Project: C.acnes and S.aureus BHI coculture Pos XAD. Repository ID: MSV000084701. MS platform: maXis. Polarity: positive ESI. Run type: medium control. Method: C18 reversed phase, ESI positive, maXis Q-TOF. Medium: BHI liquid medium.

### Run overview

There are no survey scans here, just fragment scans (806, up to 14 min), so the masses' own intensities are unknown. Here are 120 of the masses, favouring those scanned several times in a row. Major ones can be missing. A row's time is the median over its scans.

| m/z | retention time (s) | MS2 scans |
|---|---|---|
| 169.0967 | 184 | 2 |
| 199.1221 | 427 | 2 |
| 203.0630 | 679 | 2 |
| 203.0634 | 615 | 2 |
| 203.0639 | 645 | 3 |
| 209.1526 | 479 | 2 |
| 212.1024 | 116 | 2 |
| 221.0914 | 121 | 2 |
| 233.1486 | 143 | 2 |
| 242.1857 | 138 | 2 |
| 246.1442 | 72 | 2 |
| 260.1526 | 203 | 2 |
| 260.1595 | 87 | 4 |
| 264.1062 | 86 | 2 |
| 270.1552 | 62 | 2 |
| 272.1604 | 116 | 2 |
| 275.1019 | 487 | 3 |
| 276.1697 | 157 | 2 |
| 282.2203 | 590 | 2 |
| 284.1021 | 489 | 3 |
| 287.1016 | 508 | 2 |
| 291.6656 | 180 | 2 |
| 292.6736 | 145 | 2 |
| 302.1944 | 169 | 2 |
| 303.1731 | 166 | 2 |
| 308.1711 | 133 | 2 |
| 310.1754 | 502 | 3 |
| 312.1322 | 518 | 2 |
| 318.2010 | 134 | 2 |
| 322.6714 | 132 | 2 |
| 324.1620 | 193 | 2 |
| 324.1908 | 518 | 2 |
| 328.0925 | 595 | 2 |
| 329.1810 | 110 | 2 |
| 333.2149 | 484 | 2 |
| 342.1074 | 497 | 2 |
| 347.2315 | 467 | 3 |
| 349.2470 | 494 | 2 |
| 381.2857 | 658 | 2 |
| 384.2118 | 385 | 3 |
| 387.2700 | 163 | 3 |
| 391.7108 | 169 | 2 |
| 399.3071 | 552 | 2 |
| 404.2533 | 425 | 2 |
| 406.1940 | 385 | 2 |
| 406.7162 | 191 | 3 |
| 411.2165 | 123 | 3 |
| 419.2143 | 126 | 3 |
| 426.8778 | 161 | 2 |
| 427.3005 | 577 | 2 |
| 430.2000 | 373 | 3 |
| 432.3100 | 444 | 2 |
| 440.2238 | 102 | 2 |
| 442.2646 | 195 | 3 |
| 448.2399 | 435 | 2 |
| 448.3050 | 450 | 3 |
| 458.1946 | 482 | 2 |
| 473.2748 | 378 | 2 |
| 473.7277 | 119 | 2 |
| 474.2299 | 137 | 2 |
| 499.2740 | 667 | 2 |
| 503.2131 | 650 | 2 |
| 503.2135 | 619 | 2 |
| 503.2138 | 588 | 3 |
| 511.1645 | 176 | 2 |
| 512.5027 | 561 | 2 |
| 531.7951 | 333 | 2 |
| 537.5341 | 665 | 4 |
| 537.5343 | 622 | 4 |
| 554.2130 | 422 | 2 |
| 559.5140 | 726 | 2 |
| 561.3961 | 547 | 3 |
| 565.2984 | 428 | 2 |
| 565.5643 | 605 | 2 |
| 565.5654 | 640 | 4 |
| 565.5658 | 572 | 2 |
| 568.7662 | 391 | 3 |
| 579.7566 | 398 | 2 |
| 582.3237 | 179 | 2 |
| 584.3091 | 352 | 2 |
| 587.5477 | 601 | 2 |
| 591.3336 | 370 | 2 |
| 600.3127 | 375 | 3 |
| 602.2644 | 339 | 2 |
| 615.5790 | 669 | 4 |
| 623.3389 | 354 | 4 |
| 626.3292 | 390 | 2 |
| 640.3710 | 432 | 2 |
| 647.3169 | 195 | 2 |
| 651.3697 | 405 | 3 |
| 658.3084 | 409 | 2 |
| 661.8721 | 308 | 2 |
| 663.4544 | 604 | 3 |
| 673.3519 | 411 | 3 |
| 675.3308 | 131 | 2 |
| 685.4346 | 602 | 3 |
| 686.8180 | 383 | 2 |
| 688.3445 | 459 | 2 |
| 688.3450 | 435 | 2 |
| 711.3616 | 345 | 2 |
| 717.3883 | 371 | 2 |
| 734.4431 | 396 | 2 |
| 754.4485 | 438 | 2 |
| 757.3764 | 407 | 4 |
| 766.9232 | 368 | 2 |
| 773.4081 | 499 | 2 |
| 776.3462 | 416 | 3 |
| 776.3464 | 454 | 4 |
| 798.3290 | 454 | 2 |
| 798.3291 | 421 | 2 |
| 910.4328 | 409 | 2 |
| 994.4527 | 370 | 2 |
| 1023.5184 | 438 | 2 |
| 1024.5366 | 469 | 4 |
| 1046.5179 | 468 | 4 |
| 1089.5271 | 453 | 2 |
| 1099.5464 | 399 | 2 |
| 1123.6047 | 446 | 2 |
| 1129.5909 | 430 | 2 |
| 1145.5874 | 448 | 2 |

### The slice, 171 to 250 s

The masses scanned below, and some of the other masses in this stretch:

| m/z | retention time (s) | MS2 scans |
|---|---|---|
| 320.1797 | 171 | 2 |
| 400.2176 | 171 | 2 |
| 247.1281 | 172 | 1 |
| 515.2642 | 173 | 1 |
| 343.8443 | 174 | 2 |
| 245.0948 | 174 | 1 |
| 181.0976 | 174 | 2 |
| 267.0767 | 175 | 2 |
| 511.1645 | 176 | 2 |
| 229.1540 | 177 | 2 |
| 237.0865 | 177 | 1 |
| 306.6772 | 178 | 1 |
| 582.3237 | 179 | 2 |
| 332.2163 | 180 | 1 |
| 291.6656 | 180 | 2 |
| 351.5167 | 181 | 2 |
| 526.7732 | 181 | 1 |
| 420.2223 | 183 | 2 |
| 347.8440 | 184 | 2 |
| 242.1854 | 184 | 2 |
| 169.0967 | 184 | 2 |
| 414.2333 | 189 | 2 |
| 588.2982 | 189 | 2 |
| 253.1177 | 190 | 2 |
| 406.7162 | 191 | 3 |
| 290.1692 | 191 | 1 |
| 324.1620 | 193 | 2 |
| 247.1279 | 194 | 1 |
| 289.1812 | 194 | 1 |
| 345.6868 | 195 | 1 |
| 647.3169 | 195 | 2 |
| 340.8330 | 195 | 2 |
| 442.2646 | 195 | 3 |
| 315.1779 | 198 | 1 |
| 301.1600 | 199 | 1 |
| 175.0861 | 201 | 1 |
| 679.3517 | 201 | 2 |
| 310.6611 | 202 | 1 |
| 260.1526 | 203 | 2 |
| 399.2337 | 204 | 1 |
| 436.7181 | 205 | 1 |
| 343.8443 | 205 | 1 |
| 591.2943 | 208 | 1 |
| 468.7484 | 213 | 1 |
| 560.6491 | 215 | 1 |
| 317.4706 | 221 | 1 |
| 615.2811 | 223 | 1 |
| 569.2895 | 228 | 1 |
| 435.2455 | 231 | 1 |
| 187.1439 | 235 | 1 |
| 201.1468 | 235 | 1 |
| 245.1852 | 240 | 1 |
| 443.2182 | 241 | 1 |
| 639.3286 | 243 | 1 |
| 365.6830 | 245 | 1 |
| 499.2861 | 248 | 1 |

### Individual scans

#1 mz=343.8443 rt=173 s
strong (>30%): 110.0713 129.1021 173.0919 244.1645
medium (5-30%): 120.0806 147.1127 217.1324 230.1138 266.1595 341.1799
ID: Low-mass fragments fit 129.1021 C6H13N2O+. Formula: undetermined. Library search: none.

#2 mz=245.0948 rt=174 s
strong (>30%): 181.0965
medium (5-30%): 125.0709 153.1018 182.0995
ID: Tentatively Cyclo(L-Pro-OMet), C[S+]([O-])CCC1NC(=O)C2CCCN2C1=O or a related isomer (C10H16N2O3S, [M+H]+). Likely class: Carboxylic acids and derivatives.
Peak assignments:
125.0709: C6H9N2O+
153.1018: C8H13N2O+ (C2H4O2S lost)
181.0965: C9H13N2O2+ (CH4OS lost)

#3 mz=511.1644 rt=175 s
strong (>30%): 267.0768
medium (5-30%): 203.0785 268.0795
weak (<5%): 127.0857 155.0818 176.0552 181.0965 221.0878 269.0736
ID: Comes out with scan 2, and the two masses fit one molecule, C10H16N2O3S, as [M+H]+ there and [2M+Na]+ here. The ion is then C20H32N4NaO6S2+.
Peak assignments:
203.0785: C9H12N2NaO2+

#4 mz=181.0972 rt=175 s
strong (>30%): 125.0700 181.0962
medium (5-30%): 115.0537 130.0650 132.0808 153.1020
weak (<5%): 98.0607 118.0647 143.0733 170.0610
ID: Ion formula probably C9H13N2O2+.
Peak assignments:
98.0607: C5H8NO+ (C4H5NO lost)
118.0647: C8H8N+ (CH5NO2 lost)
125.0700: C6H9N2O+ (C3H4O lost)
153.1020: C8H13N2O+ (CO lost)
181.0962: C9H13N2O2+ precursor

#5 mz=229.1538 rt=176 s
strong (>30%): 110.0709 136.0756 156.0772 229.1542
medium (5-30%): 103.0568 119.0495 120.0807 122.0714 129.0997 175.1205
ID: Ion formula probably C11H21N2O3+. This ion alone may not settle the call.

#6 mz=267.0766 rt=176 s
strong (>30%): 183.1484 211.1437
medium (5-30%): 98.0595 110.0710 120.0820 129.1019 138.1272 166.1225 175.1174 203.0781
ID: Elutes with scan 2, and together they fit one molecule, C10H16N2O3S, as [M+H]+ there and [M+Na]+ here. The ion is then C10H16N2NaO3S+.

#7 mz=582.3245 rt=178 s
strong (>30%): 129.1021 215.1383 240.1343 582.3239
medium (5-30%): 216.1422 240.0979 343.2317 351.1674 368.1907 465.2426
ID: C26H44N7O8+; most likely C26H43N7O8 as [M+H]+. No structure assigned. Likely class: Polypeptides.
Peak assignments:
129.1021: C6H13N2O+
215.1383: C10H19N2O3+
240.1343: C11H18N3O3+
343.2317: C16H31N4O4+
351.1674: C18H25NO6+•
368.1907: C16H26N5O5+
465.2426: C21H33N6O6+
582.3239: C26H44N7O8+ precursor

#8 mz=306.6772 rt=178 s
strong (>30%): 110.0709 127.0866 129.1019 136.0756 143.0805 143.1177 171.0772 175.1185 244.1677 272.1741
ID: Formula: undetermined. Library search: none.

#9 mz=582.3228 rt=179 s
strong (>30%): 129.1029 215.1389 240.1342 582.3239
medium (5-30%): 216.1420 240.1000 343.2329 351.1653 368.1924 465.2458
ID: C26H44N7O8+; most likely C26H43N7O8 as [M+H]+. No structure assigned. Likely class: Polypeptides.
Peak assignments:
215.1389: C10H19N2O3+
240.1342: C11H18N3O3+
343.2329: C16H31N4O4+
351.1653: C16H23N4O5+
368.1924: C16H26N5O5+
582.3239: C26H44N7O8+ precursor

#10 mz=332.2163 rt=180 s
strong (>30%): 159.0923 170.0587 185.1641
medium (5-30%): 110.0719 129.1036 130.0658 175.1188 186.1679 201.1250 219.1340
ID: Ion formula probably C15H30N3O5+. This scan alone may not settle the call.
Peak assignments:
170.0587: C11H8NO+
185.1641: C10H21N2O+
201.1250: C12H15N3+•
219.1340: C9H19N2O4+
Candidates for C15H29N3O5 [M+H]+, with the chance of each:
Leu-Val-Thr, CC(C)CC(N)C(=O)NC(C(=O)NC(C(=O)O)C(C)O)C(C)C (0.05)
Val-Ile-Thr, CCC(C)C(NC(=O)C(N)C(C)C)C(=O)NC(C(=O)O)C(C)O (0.03)
Val-Leu-Thr, CC(C)CC(NC(=O)C(N)C(C)C)C(=O)NC(C(=O)O)C(C)O (0.03)
other (0.89)

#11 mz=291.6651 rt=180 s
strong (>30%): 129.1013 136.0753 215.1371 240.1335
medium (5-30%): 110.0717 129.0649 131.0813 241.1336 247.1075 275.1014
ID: Formula: undetermined. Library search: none.

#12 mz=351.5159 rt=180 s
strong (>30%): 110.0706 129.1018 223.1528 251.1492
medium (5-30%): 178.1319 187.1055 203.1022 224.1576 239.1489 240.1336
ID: Low-mass fragments fit 110.0706 C5H8N3+. Often a marker: 110.0706 (histidine immonium); isomers are possible. Formula: undetermined. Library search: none.

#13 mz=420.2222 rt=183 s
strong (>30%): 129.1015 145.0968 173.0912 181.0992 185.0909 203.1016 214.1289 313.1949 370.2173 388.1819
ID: Low-mass fragments fit 173.0912 C7H13N2O3+. Formula: undetermined. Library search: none.

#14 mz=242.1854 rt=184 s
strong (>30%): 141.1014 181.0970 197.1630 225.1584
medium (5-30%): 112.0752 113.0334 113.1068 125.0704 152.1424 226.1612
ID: C12H24N3O2+; most likely C12H23N3O2 as [M+H]+. No structure assigned.
Peak assignments:
112.0752: C6H10NO+
113.0334: C4H5N2O2+
113.1068: C6H13N2+
125.0704: C6H9N2O+
141.1014: C7H13N2O+
152.1424: C10H18N+ (C2H6N2O2 lost)
197.1630: C11H21N2O+ (CH3NO lost)
225.1584: C12H21N2O2+ (NH3 lost)
Candidates for C12H23N3O2 [M+H]+, with the chance of each:
3-(4-aminobutyl)-6-(2-methylpropyl)piperazine-2,5-dione, CC(C)CC1NC(=O)C(CCCCN)NC1=O (0.25)
3-(4-aminobutyl)-6-[(2S)-butan-2-yl]piperazine-2,5-dione, CCC(C)C1NC(=O)C(CCCCN)NC1=O (in silico) (0.06)
other (0.69)

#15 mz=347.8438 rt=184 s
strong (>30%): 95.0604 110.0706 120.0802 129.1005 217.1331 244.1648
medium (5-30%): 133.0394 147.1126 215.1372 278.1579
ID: Low-mass fragments fit 110.0706 C5H8N3+, 95.0604 C5H7N2+. Often a marker: 110.0706 (histidine immonium); isomers are possible. Formula: undetermined. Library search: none.

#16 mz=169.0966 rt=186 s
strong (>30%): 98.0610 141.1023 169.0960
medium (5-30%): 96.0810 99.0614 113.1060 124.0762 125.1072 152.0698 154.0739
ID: C8H13N2O2+; most likely C8H12N2O2 as [M+H]+. No structure assigned.
Peak assignments:
96.0810: C6H10N+ (C2H3NO2 lost)
113.1060: C6H13N2+ (C2O2 lost)
124.0762: C7H10NO+ (CH3NO lost)
125.1072: C7H13N2+ (CO2 lost)
141.1023: C7H13N2O+ (CO lost)
152.0698: C8H10NO2+ (NH3 lost)
154.0739: C7H10N2O2+•
169.0960: C8H13N2O2+ precursor
Candidates for C8H12N2O2 [M+H]+, with the chance of each:
Cyclo(-Ala-Pro), CC1N=C(O)C2CCCN2C1=O (0.49)
3-methyl-6-propan-2-ylidenepiperazine-2,5-dione, CC(C)=C1NC(=O)C(C)NC1=O (0.15)
other (0.36)

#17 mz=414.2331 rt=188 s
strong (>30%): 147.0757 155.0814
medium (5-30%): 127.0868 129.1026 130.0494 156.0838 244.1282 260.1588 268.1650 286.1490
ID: Tentatively CC(C)CC(NC(=O)CNC(=O)C1CCCN1)C(=O)NC(CCC(N)=O)C(=O)O or a related isomer (C18H31N5O6, [M+H]+). Likely class: Polypeptides.
Peak assignments:
127.0868: C6H11N2O+
129.1026: C6H13N2O+
130.0494: C5H8NO3+
147.0757: C5H11N2O3+
155.0814: C7H11N2O2+
244.1282: C10H18N3O4+
260.1588: C11H22N3O4+
268.1650: C13H22N3O3+
286.1490: C11H20N5O4+
Candidates for C18H31N5O6 [M+H]+, with the chance of each:
CC(C)CC(NC(=O)CNC(=O)C1CCCN1)C(=O)NC(CCC(N)=O)C(=O)O (0.19)
CCC(C)C(NC(=O)CNC(=O)C1CCCN1)C(=O)NC(CCC(N)=O)C(=O)O (in silico) (0.05)
other (0.76)

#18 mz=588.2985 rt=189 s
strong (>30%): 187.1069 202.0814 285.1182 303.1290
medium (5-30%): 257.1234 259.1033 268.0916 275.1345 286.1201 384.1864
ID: C24H42N7O10+; most likely C24H41N7O10 as [M+H]+. No structure assigned. Likely class: Carboxylic acids and derivatives.
Peak assignments:
187.1069: C8H15N2O3+
202.0814: C7H12N3O4+
259.1033: C9H15N4O5+
275.1345: C10H19N4O5+

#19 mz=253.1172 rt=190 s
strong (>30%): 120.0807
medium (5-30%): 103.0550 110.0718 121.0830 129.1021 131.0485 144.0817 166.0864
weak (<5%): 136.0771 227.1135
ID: Tentatively Ser-phe, NC(CO)C(=O)NC(Cc1ccccc1)C(=O)O or a related isomer (C12H16N2O4, [M+H]+). Likely class: Carboxylic acids and derivatives.
Peak assignments:
129.1021: C6H13N2O+
131.0485: C9H7O+
166.0864: C9H12NO2+ (C3H5NO2 lost)

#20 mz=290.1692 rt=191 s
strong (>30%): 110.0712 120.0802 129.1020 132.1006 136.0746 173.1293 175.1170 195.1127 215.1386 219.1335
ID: Formula: undetermined. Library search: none.

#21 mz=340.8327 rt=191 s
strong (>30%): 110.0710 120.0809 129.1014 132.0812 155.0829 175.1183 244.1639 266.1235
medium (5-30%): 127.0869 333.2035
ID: Low-mass fragments fit 132.0812 C9H10N+, 127.0869 C6H11N2O+. Formula: undetermined. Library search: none.

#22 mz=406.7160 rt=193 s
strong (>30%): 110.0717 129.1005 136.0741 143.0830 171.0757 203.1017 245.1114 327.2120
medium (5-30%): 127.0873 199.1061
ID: Low-mass fragments fit 171.0757 C7H11N2O3+. Formula: undetermined. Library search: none.

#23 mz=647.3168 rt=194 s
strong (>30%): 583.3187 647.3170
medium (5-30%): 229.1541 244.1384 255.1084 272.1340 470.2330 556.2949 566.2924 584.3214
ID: Ion formula probably C26H47N8O9S+.
Peak assignments:
229.1541: C11H21N2O3+
556.2949: C25H42N5O9+ (CH5N3S lost)
647.3170: C26H47N8O9S+ precursor

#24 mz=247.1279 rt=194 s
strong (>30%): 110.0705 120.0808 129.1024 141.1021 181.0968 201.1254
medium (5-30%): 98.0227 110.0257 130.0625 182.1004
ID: Low-mass fragments fit 141.1021 C7H13N2O+, 129.1024 C6H13N2O+, 110.0705 C5H8N3+, 98.0227 C4H4NO2+. Often a marker: 110.0705 (histidine immonium); isomers are possible. Formula: undetermined. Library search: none.

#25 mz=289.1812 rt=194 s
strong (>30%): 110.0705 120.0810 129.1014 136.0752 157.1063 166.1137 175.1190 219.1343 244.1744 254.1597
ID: Low-mass fragments fit 110.0705 C5H8N3+. Often a marker: 110.0705 (histidine immonium); isomers are possible. Formula: undetermined. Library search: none.

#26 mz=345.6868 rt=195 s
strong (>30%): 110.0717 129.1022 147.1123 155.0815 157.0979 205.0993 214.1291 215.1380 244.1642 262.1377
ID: Low-mass fragments fit 129.1022 C6H13N2O+. Formula: undetermined. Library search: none.

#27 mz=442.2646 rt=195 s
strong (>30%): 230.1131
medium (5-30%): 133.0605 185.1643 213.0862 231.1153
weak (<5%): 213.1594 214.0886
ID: C20H36N5O6+; most likely C20H35N5O6 as [M+H]+. No structure assigned.
Peak assignments:
133.0605: C4H9N2O3+
185.1643: C10H21N2O+
213.0862: C9H13N2O4+
230.1131: C9H16N3O4+
Candidates for C20H35N5O6 [M+H]+, with the chance of each:
CCC(C)C(N)C(=O)NC(C(=O)N1CCCC1C(=O)NC(CC(N)=O)C(=O)O)C(C)C (in silico) (0.10)
CC(C)CC(N)C(=O)NC(C(=O)N1CCCC1C(=O)NC(CC(N)=O)C(=O)O)C(C)C (in silico) (0.07)
other (0.83)

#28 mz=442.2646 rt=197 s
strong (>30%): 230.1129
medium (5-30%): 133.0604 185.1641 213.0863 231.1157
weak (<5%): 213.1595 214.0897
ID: C20H36N5O6+; most likely C20H35N5O6 as [M+H]+. No structure assigned.
Peak assignments:
133.0604: C4H9N2O3+
185.1641: C10H21N2O+
213.0863: C9H13N2O4+
230.1129: C9H16N3O4+
Candidates for C20H35N5O6 [M+H]+, with the chance of each:
CCC(C)C(N)C(=O)NC(C(=O)N1CCCC1C(=O)NC(CC(N)=O)C(=O)O)C(C)C (in silico) (0.10)
CC(C)CC(N)C(=O)NC(C(=O)N1CCCC1C(=O)NC(CC(N)=O)C(=O)O)C(C)C (in silico) (0.07)
other (0.83)

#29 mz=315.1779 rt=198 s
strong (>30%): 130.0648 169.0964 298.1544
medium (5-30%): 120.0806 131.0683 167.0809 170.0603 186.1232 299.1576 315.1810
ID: C17H23N4O2+; most likely C17H22N4O2 as [M+H]+. No structure assigned.
Peak assignments:
130.0648: C9H8N+
167.0809: C8H11N2O2+
169.0964: C8H13N2O2+
170.0603: C11H8NO+
186.1232: C8H16N3O2+
298.1544: C17H20N3O2+ (NH3 lost)
315.1810: C17H23N4O2+ precursor

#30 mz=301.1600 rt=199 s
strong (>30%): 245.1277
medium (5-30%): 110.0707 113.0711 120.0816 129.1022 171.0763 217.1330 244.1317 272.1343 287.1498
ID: Low-mass fragments fit 113.0711 C5H9N2O+, 110.0707 C5H8N3+. Often a marker: 110.0707 (histidine immonium); isomers are possible. Formula: undetermined. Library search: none.

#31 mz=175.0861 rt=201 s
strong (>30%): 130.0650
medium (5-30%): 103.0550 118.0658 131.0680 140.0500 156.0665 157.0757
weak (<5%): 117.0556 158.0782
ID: Ion formula probably C10H11N2O+. This spectrum alone may not be enough to confirm it.
Peak assignments:
130.0650: C9H8N+ (CH3NO lost)
157.0757: C10H9N2+ (H2O lost)
Candidates for C10H10N2O [M+H]+, with the chance of each:
2-amino-1-(1H-indol-3-yl)ethanone, NCC(=O)c1c[nH]c2ccccc12 (0.11)
other (0.89)

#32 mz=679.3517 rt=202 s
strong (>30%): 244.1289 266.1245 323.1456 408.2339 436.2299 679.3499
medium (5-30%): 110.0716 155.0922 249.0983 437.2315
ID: C29H47N10O9+; most likely C29H46N10O9 as [M+H]+. No structure assigned. Likely class: Polypeptides.
Peak assignments:
110.0716: C5H8N3+
155.0922: C6H11N4O+
249.0983: C11H13N4O3+
266.1245: C11H16N5O3+
679.3499: C29H47N10O9+ precursor
Candidates for C29H46N10O9 [M+H]+, with the chance of each:
CC(C)CC(NC(=O)CNC(=O)C(CCC(N)=O)NC(=O)C(N)Cc1cnc[nH]1)C(=O)N1CCCC1C(=O)NC(CCC(N)=O)C(=O)O (0.46)
CCC(C)C(NC(=O)CNC(=O)C(CCC(N)=O)NC(=O)C(N)Cc1cnc[nH]1)C(=O)N1CCCC1C(=O)NC(CCC(N)=O)C(=O)O (in silico) (0.05)
other (0.49)

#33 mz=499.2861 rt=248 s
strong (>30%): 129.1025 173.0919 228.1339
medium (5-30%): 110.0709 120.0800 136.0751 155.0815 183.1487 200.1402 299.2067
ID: Low-mass fragments fit 129.1025 C6H13N2O+. Formula: undetermined. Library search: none.

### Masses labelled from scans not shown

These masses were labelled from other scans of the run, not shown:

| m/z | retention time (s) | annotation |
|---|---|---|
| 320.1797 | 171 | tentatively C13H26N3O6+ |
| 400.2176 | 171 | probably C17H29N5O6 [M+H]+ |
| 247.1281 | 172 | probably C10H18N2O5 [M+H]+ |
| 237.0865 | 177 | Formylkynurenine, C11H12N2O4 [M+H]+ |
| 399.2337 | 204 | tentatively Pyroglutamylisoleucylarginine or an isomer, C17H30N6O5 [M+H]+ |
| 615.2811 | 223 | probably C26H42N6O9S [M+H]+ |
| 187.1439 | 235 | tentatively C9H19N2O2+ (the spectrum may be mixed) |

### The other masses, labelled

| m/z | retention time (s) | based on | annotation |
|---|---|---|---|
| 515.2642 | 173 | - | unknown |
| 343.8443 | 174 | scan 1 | unknown |
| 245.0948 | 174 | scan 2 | tentatively Cyclo(L-Pro-OMet) or an isomer, C10H16N2O3S [M+H]+ |
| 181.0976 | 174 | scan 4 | tentatively C9H13N2O2+ |
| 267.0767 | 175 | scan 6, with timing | probably [M+Na]+ of the molecule that gives 245.0948 (tentatively Cyclo(L-Pro-OMet) or an isomer) |
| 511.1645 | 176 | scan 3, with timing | probably [2M+Na]+ of the molecule that gives 245.0948 (tentatively Cyclo(L-Pro-OMet) or an isomer) |
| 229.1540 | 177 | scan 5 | tentatively C11H21N2O3+ |
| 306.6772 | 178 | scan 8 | unknown |
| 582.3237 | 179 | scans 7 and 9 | probably C26H43N7O8 [M+H]+ |
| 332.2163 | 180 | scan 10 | tentatively C15H30N3O5+ |
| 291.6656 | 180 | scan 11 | unknown |
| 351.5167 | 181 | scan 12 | unknown |
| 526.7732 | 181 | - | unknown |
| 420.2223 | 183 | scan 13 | unknown |
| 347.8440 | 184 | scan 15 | unknown |
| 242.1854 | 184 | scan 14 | probably C12H23N3O2 [M+H]+ |
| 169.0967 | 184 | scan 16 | probably C8H12N2O2 [M+H]+ |
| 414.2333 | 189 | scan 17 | tentatively CC(C)CC(NC(=O)CNC(=O)C1CCCN1)C(=O)NC(CCC(N)=O)C(=O)O or an isomer, C18H31N5O6 [M+H]+ |
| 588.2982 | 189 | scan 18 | probably C24H41N7O10 [M+H]+ |
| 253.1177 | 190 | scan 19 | tentatively Ser-phe or an isomer, C12H16N2O4 [M+H]+ |
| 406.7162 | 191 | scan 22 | unknown |
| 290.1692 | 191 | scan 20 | unknown |
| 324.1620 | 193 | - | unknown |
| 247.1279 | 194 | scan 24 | unknown |
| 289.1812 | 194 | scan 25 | unknown |
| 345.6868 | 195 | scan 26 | unknown |
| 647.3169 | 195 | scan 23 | tentatively C26H47N8O9S+ |
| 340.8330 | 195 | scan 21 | unknown |
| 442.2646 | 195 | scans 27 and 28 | probably C20H35N5O6 [M+H]+ |
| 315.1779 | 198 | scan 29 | probably C17H22N4O2 [M+H]+ |
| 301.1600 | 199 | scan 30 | unknown |
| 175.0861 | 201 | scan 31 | tentatively C10H11N2O+ |
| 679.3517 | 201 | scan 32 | probably C29H46N10O9 [M+H]+ |
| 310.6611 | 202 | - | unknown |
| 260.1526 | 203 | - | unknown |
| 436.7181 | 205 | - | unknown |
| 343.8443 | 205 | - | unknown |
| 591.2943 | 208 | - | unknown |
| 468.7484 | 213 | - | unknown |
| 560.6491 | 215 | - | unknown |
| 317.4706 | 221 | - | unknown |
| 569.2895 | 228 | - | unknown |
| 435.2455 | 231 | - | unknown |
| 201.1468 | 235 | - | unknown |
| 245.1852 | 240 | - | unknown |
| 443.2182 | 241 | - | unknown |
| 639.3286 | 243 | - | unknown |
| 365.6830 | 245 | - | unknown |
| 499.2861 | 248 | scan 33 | unknown |

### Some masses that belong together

- At 174 s, 3 masses probably come from one molecule, tentatively Cyclo(L-Pro-OMet) or an isomer (C10H16N2O3S): 245.0948 [M+H]+, 267.0767 [M+Na]+ and 511.1645 [2M+Na]+.